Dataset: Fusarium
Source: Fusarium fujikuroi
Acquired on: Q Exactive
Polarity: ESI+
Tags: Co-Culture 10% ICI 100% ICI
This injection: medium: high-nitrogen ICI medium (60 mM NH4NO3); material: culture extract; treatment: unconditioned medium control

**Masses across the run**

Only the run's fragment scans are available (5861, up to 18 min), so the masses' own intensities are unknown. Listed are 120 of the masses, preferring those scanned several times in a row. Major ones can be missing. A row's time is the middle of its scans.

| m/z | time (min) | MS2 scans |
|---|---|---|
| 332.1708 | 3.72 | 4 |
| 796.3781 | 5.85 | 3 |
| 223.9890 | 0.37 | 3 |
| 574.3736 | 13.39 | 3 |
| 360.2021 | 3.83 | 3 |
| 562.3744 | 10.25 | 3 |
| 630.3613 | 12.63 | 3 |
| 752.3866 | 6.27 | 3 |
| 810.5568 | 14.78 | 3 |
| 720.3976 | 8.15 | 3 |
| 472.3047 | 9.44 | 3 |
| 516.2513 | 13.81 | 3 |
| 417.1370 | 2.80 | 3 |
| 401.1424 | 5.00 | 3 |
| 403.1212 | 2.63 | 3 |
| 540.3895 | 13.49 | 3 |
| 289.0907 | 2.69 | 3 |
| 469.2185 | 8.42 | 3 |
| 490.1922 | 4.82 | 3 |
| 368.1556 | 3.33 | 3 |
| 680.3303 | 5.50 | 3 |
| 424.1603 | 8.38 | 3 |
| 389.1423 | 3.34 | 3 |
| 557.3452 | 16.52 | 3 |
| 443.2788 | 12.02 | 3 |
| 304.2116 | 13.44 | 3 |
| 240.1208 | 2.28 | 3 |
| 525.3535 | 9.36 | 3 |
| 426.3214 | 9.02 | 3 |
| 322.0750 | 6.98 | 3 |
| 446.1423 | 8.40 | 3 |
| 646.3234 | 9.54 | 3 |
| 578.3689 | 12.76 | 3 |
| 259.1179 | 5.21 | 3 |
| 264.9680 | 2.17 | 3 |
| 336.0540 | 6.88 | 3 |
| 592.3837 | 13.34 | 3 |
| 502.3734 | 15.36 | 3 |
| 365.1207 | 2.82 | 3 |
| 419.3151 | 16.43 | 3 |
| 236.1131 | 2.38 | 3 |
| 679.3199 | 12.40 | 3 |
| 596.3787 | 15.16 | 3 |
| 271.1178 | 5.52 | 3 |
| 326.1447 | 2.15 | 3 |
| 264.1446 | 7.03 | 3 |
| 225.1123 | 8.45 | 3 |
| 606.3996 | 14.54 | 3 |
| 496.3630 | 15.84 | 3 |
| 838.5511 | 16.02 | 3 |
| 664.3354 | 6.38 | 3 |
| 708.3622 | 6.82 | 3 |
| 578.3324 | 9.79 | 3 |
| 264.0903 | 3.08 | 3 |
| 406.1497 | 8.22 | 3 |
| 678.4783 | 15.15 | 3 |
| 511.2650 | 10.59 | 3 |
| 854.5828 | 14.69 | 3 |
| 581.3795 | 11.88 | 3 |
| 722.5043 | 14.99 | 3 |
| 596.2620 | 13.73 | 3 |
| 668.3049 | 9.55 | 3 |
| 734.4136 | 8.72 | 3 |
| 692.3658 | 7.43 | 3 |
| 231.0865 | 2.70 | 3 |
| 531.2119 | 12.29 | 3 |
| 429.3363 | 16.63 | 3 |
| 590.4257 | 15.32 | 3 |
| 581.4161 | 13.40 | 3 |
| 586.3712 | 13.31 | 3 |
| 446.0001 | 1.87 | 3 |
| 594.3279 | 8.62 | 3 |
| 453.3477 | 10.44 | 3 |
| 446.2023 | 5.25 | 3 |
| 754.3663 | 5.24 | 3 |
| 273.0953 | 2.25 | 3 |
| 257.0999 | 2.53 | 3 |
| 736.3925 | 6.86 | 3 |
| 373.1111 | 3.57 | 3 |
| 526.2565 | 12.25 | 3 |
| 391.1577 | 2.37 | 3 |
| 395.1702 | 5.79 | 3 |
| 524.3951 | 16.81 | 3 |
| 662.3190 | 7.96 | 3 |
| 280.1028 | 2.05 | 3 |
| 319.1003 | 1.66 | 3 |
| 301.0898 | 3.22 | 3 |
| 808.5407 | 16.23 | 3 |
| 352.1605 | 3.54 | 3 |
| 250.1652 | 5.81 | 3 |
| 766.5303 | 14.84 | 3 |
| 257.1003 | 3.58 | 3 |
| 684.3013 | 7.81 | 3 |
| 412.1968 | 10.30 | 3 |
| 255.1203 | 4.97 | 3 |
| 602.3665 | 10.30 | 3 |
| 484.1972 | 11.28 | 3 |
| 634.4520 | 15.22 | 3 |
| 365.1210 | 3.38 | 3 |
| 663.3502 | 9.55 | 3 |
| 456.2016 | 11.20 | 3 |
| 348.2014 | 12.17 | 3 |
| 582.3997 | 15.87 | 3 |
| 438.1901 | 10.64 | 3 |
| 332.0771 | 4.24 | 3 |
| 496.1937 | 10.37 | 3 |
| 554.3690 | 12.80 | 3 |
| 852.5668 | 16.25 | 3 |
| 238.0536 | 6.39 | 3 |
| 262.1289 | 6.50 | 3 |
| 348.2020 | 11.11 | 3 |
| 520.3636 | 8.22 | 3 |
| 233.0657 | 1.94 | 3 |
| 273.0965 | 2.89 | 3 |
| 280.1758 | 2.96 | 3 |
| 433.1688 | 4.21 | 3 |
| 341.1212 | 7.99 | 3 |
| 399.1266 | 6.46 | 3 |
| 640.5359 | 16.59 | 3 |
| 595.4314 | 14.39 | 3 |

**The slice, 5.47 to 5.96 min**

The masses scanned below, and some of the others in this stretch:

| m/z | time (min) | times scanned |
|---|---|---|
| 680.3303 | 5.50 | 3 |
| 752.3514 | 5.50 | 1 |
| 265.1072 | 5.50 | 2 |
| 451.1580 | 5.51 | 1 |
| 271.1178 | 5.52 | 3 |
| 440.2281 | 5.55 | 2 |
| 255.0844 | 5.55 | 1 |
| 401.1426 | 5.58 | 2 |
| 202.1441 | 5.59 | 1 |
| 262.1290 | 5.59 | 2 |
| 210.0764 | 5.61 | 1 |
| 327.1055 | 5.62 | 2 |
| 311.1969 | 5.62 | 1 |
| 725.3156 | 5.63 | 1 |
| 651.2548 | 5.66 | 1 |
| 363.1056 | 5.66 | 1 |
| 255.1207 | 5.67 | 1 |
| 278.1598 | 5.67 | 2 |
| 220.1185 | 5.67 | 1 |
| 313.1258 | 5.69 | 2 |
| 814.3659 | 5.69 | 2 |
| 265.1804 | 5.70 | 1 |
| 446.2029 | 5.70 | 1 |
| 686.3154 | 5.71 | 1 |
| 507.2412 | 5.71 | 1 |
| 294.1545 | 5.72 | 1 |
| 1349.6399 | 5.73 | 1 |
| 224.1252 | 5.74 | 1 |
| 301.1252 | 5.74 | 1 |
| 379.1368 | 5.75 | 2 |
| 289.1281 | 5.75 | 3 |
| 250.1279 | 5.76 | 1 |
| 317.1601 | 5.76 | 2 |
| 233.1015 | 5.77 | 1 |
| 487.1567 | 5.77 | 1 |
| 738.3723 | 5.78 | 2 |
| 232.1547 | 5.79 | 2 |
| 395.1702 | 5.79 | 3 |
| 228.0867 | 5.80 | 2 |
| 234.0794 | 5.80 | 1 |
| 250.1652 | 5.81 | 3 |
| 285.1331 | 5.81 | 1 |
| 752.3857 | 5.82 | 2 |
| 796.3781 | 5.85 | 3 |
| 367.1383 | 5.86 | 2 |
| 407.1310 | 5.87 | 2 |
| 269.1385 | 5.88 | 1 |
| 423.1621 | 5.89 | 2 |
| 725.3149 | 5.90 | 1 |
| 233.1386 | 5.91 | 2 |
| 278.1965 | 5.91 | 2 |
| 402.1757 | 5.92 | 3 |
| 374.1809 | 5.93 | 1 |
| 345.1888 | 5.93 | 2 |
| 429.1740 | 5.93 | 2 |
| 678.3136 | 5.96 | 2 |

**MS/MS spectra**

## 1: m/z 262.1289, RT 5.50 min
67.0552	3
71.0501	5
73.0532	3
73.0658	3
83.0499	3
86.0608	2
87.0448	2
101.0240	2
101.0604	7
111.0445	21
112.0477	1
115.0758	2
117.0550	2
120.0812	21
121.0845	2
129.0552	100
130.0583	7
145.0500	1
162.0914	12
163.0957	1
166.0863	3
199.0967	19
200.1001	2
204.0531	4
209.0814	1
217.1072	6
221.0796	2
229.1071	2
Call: Tentative composition C11H20NO6+. Estimated probability 0.76.
Fragment ions: m/z 71.0501 C4H7O+ | m/z 101.0604 C5H9O2+ | m/z 111.0445 C6H7O2+ | m/z 129.0552 C6H9O3+ | m/z 162.0914 C10H12NO+ | m/z 199.0967 C10H15O4+ | m/z 217.1072 C10H17O5+

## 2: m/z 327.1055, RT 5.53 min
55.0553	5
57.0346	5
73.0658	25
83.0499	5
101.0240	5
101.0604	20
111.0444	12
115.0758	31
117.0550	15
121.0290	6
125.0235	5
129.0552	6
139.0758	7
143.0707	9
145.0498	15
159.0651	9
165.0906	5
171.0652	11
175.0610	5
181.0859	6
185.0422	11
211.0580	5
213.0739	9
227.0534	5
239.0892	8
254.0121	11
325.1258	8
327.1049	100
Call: By mass alone: 129.0552 C6H9O3+, 117.0550 C5H9O3+, 115.0758 C6H11O2+, 111.0444 C6H7O2+, 101.0604 C5H9O2+, 101.0240 C4H5O3+, 83.0499 C5H7O+.

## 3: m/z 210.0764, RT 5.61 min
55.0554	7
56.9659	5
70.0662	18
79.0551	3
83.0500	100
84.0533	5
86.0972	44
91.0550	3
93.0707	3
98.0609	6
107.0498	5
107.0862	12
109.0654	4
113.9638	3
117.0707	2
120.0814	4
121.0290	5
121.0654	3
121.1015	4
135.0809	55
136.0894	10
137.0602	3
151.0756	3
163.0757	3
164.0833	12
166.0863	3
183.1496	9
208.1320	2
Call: C10H12NO4+; most likely C10H11NO4 as [M+H]+. No structure assigned. Estimated probability 0.73.
Fragment ions: m/z 70.0662 C4H8N+ | m/z 83.0500 C5H7O+ | m/z 98.0609 C5H8NO+ | m/z 107.0498 C7H7O+ | m/z 107.0862 C8H11+ | m/z 120.0814 C8H10N+ | m/z 121.0290 C7H5O2+ | m/z 135.0809 C9H11O+ | m/z 136.0894 C9H12O+•

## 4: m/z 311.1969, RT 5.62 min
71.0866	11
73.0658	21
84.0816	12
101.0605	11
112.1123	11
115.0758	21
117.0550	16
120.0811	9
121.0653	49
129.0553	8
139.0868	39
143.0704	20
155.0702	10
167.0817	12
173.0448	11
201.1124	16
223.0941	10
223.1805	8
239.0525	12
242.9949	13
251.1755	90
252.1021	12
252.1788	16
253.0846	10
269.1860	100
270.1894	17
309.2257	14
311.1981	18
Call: Tentative composition C16H27N2O4+. The call may need more than this one scan. Estimated probability 0.59.
Fragment ions: m/z 71.0866 C5H11+ | m/z 73.0658 C4H9O+ | m/z 84.0816 C5H10N+ | m/z 101.0605 C5H9O2+ | m/z 112.1123 C7H14N+ | m/z 115.0758 C6H11O2+ | m/z 117.0550 C5H9O3+ | m/z 120.0811 C8H10N+ | m/z 121.0653 C8H9O+ | m/z 129.0553 C6H9O3+ | m/z 139.0868 C7H11N2O+ | m/z 155.0702 C8H11O3+ | m/z 167.0817 C8H11N2O2+ | m/z 201.1124 C10H17O4+ | m/z 223.1805 C13H23N2O+ | m/z 251.1755 C14H23N2O2+ | m/z 269.1860 C14H25N2O3+ | m/z 311.1981 C16H27N2O4+ precursor

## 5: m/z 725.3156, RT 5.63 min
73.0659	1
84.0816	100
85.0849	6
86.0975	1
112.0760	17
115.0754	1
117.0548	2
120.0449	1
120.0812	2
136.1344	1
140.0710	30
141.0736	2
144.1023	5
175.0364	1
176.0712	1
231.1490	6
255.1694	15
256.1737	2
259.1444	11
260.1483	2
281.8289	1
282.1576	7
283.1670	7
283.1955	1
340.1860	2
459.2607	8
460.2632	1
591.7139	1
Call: By mass alone: 144.1023 C7H14NO2+, 140.0710 C7H10NO2+, 112.0760 C6H10NO+, 84.0816 C5H10N+.

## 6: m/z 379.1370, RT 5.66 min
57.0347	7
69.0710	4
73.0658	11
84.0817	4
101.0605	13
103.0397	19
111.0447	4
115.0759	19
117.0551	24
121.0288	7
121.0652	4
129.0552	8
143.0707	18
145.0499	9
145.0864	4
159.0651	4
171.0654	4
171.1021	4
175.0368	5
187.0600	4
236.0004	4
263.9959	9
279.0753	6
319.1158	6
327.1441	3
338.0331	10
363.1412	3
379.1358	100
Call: Precursor loses C2H4O2 to 319.1158. By mass alone: 171.1021 C9H15O3+, 145.0864 C7H13O3+, 129.0552 C6H9O3+, 121.0652 C8H9O+, 117.0551 C5H9O3+, 115.0759 C6H11O2+, 111.0447 C6H7O2+, 103.0397 C4H7O3+, 101.0605 C5H9O2+, 84.0817 C5H10N+.

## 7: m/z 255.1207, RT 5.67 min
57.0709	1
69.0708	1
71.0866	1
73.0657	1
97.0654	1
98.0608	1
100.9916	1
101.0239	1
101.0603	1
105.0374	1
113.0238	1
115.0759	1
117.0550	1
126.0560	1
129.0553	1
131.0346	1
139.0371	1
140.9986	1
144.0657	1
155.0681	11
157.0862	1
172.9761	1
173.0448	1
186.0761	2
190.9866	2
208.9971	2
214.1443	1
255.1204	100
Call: Tentative composition C11H20NaO5+. This ion alone may not settle the call. Estimated probability 0.55.
Fragment ions: m/z 57.0709 C4H9+ | m/z 69.0708 C5H9+ | m/z 71.0866 C5H11+ | m/z 73.0657 C4H9O+ | m/z 97.0654 C6H9O+ | m/z 101.0239 C4H5O3+ | m/z 101.0603 C5H9O2+ | m/z 113.0238 C5H5O3+ | m/z 115.0759 C6H11O2+ | m/z 117.0550 C5H9O3+ | m/z 129.0553 C6H9O3+ | m/z 131.0346 C5H7O4+ | m/z 139.0371 C5H8NaO3+ | m/z 155.0681 C6H12NaO3+ | m/z 157.0862 C8H13O3+ | m/z 255.1204 C11H20NaO5+ precursor

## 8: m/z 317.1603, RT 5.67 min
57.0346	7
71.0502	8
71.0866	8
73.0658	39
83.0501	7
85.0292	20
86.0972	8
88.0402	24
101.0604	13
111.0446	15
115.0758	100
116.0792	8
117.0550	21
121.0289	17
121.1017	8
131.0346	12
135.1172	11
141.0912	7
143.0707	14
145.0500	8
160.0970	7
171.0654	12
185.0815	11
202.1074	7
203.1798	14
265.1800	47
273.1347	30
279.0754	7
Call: By mass alone: 135.1172 C10H15+, 121.1017 C9H13+, 117.0550 C5H9O3+, 115.0758 C6H11O2+, 111.0446 C6H7O2+, 101.0604 C5H9O2+, 88.0402 C3H6NO2+, 86.0972 C5H12N+, 85.0292 C4H5O2+, 83.0501 C5H7O+.

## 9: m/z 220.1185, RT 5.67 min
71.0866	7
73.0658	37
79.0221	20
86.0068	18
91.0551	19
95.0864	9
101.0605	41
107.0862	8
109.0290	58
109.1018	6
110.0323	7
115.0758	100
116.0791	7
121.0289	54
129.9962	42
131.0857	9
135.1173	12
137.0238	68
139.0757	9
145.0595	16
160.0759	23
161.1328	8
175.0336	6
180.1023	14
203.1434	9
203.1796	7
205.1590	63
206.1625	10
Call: By mass alone: 115.0758 C6H11O2+, 101.0605 C5H9O2+.

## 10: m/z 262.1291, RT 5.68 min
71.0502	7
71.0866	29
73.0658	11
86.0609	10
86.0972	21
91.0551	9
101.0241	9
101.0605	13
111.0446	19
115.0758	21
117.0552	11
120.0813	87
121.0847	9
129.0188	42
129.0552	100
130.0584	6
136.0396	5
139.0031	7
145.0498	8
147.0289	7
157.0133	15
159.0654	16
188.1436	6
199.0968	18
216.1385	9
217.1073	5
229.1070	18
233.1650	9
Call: Tentative composition C11H20NO6+. This scan alone may not settle the call. Estimated probability 0.71.
Fragment ions: m/z 71.0502 C4H7O+ | m/z 71.0866 C5H11+ | m/z 73.0658 C4H9O+ | m/z 91.0551 C7H7+ | m/z 101.0241 C4H5O3+ | m/z 101.0605 C5H9O2+ | m/z 111.0446 C6H7O2+ | m/z 115.0758 C6H11O2+ | m/z 117.0552 C5H9O3+ | m/z 129.0188 C5H5O4+ | m/z 129.0552 C6H9O3+ | m/z 145.0498 C6H9O4+ | m/z 147.0289 C5H7O5+ | m/z 159.0654 C7H11O4+ | m/z 199.0968 C10H15O4+ | m/z 217.1073 C10H17O5+

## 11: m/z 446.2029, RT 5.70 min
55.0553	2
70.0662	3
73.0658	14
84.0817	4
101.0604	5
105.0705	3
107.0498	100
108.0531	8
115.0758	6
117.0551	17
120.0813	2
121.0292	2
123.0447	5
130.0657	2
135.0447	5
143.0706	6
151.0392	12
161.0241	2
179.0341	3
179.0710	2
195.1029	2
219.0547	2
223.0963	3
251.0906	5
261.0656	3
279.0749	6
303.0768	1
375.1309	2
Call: By mass alone: 117.0551 C5H9O3+, 115.0758 C6H11O2+, 107.0498 C7H7O+, 101.0604 C5H9O2+.

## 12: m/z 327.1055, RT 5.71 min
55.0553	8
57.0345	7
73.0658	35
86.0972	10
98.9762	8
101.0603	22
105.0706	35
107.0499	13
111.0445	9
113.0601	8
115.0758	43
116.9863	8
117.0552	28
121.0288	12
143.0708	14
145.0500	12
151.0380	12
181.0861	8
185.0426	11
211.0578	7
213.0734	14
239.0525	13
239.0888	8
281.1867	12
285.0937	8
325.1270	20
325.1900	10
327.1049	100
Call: By mass alone: 117.0552 C5H9O3+, 115.0758 C6H11O2+, 113.0601 C6H9O2+, 111.0445 C6H7O2+, 107.0499 C7H7O+, 105.0706 C8H9+, 101.0603 C5H9O2+, 86.0972 C5H12N+, 73.0658 C4H9O+.

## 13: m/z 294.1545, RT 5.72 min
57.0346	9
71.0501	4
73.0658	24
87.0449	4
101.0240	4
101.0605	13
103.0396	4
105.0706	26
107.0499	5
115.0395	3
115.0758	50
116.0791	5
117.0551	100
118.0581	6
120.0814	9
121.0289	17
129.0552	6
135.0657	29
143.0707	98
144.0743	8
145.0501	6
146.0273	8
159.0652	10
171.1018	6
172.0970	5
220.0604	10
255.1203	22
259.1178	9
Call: C12H24NO7+; most likely C12H20O7 as [M+NH4]+. No structure assigned. Estimated probability 0.90.
Fragment ions: m/z 57.0346 C3H5O+ | m/z 71.0501 C4H7O+ | m/z 73.0658 C4H9O+ | m/z 87.0449 C4H7O2+ | m/z 101.0240 C4H5O3+ | m/z 101.0605 C5H9O2+ | m/z 105.0706 C8H9+ | m/z 107.0499 C7H7O+ | m/z 115.0758 C6H11O2+ | m/z 117.0551 C5H9O3+ | m/z 121.0289 C7H5O2+ | m/z 129.0552 C6H9O3+ | m/z 135.0657 C5H11O4+ | m/z 145.0501 C6H9O4+ | m/z 159.0652 C7H11O4+ | m/z 171.1018 C9H15O3+ | m/z 172.0970 C8H14NO3+ | m/z 259.1178 C12H19O6+

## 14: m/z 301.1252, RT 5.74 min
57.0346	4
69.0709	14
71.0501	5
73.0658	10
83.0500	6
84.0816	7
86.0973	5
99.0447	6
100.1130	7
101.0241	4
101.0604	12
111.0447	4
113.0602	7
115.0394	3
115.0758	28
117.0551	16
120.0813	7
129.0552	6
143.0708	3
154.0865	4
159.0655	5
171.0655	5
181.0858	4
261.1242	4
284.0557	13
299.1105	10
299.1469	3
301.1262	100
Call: By mass alone: 129.0552 C6H9O3+, 117.0551 C5H9O3+, 115.0758 C6H11O2+, 115.0394 C5H7O3+, 113.0602 C6H9O2+, 111.0447 C6H7O2+, 101.0604 C5H9O2+, 101.0241 C4H5O3+, 100.1130 C6H14N+, 99.0447 C5H7O2+, 86.0973 C5H12N+, 84.0816 C5H10N+, 83.0500 C5H7O+.

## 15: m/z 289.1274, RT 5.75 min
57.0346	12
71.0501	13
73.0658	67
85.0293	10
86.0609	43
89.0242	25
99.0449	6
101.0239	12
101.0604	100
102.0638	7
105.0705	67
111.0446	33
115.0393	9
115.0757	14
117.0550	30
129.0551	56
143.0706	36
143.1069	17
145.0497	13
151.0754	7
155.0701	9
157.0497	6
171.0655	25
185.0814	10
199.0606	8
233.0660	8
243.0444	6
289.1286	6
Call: By mass alone: 143.1069 C8H15O2+, 129.0551 C6H9O3+, 117.0550 C5H9O3+, 115.0757 C6H11O2+, 115.0393 C5H7O3+, 111.0446 C6H7O2+, 105.0705 C8H9+, 101.0604 C5H9O2+, 101.0239 C4H5O3+, 99.0449 C5H7O2+, 89.0242 C3H5O3+, 86.0609 C4H8NO+, 85.0293 C4H5O2+, 73.0658 C4H9O+.

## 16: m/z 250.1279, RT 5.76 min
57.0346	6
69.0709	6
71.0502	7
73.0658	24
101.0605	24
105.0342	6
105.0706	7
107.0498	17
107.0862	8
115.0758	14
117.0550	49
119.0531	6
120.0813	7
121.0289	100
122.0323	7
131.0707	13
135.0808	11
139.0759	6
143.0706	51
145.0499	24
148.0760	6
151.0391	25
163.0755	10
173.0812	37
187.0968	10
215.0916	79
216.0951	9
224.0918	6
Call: C10H20NO6+; most likely C10H16O6 as [M+NH4]+. No structure assigned. Estimated probability 0.98.
Fragment ions: m/z 57.0346 C3H5O+ | m/z 69.0709 C5H9+ | m/z 71.0502 C4H7O+ | m/z 73.0658 C4H9O+ | m/z 101.0605 C5H9O2+ | m/z 105.0342 C7H5O+ | m/z 105.0706 C8H9+ | m/z 107.0498 C7H7O+ | m/z 107.0862 C8H11+ | m/z 115.0758 C6H11O2+ | m/z 117.0550 C5H9O3+ | m/z 121.0289 C7H5O2+ | m/z 131.0707 C6H11O3+ | m/z 135.0808 C9H11O+ | m/z 139.0759 C8H11O2+ | m/z 145.0499 C6H9O4+ | m/z 151.0391 C8H7O3+ | m/z 173.0812 C8H13O4+ | m/z 187.0968 C9H15O4+ | m/z 215.0916 C10H15O5+

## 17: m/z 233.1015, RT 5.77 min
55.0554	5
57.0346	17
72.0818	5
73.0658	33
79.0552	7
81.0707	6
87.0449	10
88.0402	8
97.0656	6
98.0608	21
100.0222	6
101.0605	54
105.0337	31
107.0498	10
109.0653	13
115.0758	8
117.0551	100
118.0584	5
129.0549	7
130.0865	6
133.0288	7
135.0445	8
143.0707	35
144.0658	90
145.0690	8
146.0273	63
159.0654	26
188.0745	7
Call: Tentative composition C10H17O6+. Estimated probability 0.58.
Fragment ions: m/z 57.0346 C3H5O+ | m/z 73.0658 C4H9O+ | m/z 79.0552 C6H7+ | m/z 81.0707 C6H9+ | m/z 87.0449 C4H7O2+ | m/z 97.0656 C6H9O+ | m/z 101.0605 C5H9O2+ | m/z 105.0337 C7H5O+ | m/z 107.0498 C7H7O+ | m/z 109.0653 C7H9O+ | m/z 115.0758 C6H11O2+ | m/z 117.0551 C5H9O3+ | m/z 129.0549 C6H9O3+ | m/z 133.0288 C8H5O2+ | m/z 135.0445 C8H7O2+ | m/z 159.0654 C7H11O4+

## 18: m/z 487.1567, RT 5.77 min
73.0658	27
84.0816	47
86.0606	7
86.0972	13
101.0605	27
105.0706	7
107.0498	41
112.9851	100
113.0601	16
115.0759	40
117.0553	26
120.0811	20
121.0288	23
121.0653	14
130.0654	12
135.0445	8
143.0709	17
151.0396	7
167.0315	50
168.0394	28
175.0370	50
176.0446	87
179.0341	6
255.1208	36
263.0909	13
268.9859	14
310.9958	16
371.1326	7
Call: By mass alone: 130.0654 C9H8N+, 121.0653 C8H9O+, 120.0811 C8H10N+, 117.0553 C5H9O3+, 115.0759 C6H11O2+, 113.0601 C6H9O2+, 107.0498 C7H7O+, 105.0706 C8H9+, 101.0605 C5H9O2+, 86.0972 C5H12N+, 86.0606 C4H8NO+, 84.0816 C5H10N+.

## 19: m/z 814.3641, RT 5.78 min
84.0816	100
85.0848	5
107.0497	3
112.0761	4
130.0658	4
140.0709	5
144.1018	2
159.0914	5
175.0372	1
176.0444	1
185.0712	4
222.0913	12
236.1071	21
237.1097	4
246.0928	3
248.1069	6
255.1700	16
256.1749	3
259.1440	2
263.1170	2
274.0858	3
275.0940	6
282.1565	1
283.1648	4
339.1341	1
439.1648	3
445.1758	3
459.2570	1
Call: By mass alone: 159.0914 C10H11N2+, 84.0816 C5H10N+.

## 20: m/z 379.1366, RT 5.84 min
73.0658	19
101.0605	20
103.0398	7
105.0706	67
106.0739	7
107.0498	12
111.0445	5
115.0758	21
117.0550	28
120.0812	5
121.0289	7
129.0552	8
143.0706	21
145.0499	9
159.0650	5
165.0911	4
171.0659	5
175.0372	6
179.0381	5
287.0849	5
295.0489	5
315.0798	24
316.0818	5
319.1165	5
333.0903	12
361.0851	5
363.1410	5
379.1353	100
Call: By mass alone: 129.0552 C6H9O3+, 120.0812 C8H10N+, 117.0550 C5H9O3+, 115.0758 C6H11O2+, 111.0445 C6H7O2+, 107.0498 C7H7O+, 105.0706 C8H9+, 103.0398 C4H7O3+, 101.0605 C5H9O2+.

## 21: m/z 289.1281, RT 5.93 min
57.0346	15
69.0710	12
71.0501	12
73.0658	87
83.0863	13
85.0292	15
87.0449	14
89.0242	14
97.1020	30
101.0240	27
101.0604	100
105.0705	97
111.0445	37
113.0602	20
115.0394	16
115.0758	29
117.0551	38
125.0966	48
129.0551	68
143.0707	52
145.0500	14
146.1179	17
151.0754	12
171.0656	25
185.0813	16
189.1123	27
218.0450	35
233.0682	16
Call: By mass alone: 146.1179 C7H16NO2+, 129.0551 C6H9O3+, 125.0966 C8H13O+, 117.0551 C5H9O3+, 115.0758 C6H11O2+, 115.0394 C5H7O3+, 113.0602 C6H9O2+, 111.0445 C6H7O2+, 105.0705 C8H9+, 101.0604 C5H9O2+, 101.0240 C4H5O3+, 97.1020 C7H13+, 89.0242 C3H5O3+, 87.0449 C4H7O2+, 85.0292 C4H5O2+, 83.0863 C6H11+, 73.0658 C4H9O+, 71.0501 C4H7O+.

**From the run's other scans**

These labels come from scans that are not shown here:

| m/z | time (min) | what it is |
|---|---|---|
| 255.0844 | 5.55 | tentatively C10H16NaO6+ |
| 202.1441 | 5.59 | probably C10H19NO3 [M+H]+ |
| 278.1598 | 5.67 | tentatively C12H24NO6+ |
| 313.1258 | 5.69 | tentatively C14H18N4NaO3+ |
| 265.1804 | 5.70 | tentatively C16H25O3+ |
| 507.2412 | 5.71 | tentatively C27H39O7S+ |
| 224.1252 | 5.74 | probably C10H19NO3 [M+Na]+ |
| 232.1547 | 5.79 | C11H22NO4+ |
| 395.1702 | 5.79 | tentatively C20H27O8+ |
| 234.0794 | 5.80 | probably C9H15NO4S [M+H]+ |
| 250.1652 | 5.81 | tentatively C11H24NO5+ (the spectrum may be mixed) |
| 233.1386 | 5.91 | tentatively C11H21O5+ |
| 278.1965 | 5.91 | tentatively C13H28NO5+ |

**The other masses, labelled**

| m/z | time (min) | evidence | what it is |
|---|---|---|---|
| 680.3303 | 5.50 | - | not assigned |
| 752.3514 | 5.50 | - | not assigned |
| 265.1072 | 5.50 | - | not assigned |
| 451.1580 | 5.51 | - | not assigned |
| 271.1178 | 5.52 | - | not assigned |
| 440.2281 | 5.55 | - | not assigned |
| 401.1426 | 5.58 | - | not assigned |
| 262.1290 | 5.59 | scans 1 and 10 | tentatively C11H20NO6+ |
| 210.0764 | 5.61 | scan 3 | probably C10H11NO4 [M+H]+ |
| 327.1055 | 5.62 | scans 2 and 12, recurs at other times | not assigned (perhaps background, or a peak's tail) |
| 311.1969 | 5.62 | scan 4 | tentatively C16H27N2O4+ |
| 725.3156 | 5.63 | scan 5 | not assigned |
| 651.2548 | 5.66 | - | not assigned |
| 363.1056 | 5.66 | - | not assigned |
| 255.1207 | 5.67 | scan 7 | tentatively C11H20NaO5+ |
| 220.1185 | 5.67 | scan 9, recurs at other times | not assigned (perhaps background, or a peak's tail) |
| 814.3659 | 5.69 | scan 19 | not assigned |
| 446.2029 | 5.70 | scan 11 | not assigned |
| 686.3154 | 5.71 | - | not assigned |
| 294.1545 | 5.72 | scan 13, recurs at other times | probably C12H20O7 [M+NH4]+ (perhaps background, or a peak's tail) |
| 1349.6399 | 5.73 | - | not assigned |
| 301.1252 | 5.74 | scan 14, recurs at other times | not assigned (perhaps background, or a peak's tail) |
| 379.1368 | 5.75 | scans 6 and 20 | not assigned |
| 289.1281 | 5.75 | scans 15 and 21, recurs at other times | not assigned (perhaps background, or a peak's tail) |
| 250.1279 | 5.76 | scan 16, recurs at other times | probably C10H16O6 [M+NH4]+ (perhaps background, or a peak's tail) |
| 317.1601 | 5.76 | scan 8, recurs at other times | not assigned (perhaps background, or a peak's tail) |
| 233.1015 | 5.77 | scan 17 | tentatively C10H17O6+ |
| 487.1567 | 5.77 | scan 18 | not assigned |
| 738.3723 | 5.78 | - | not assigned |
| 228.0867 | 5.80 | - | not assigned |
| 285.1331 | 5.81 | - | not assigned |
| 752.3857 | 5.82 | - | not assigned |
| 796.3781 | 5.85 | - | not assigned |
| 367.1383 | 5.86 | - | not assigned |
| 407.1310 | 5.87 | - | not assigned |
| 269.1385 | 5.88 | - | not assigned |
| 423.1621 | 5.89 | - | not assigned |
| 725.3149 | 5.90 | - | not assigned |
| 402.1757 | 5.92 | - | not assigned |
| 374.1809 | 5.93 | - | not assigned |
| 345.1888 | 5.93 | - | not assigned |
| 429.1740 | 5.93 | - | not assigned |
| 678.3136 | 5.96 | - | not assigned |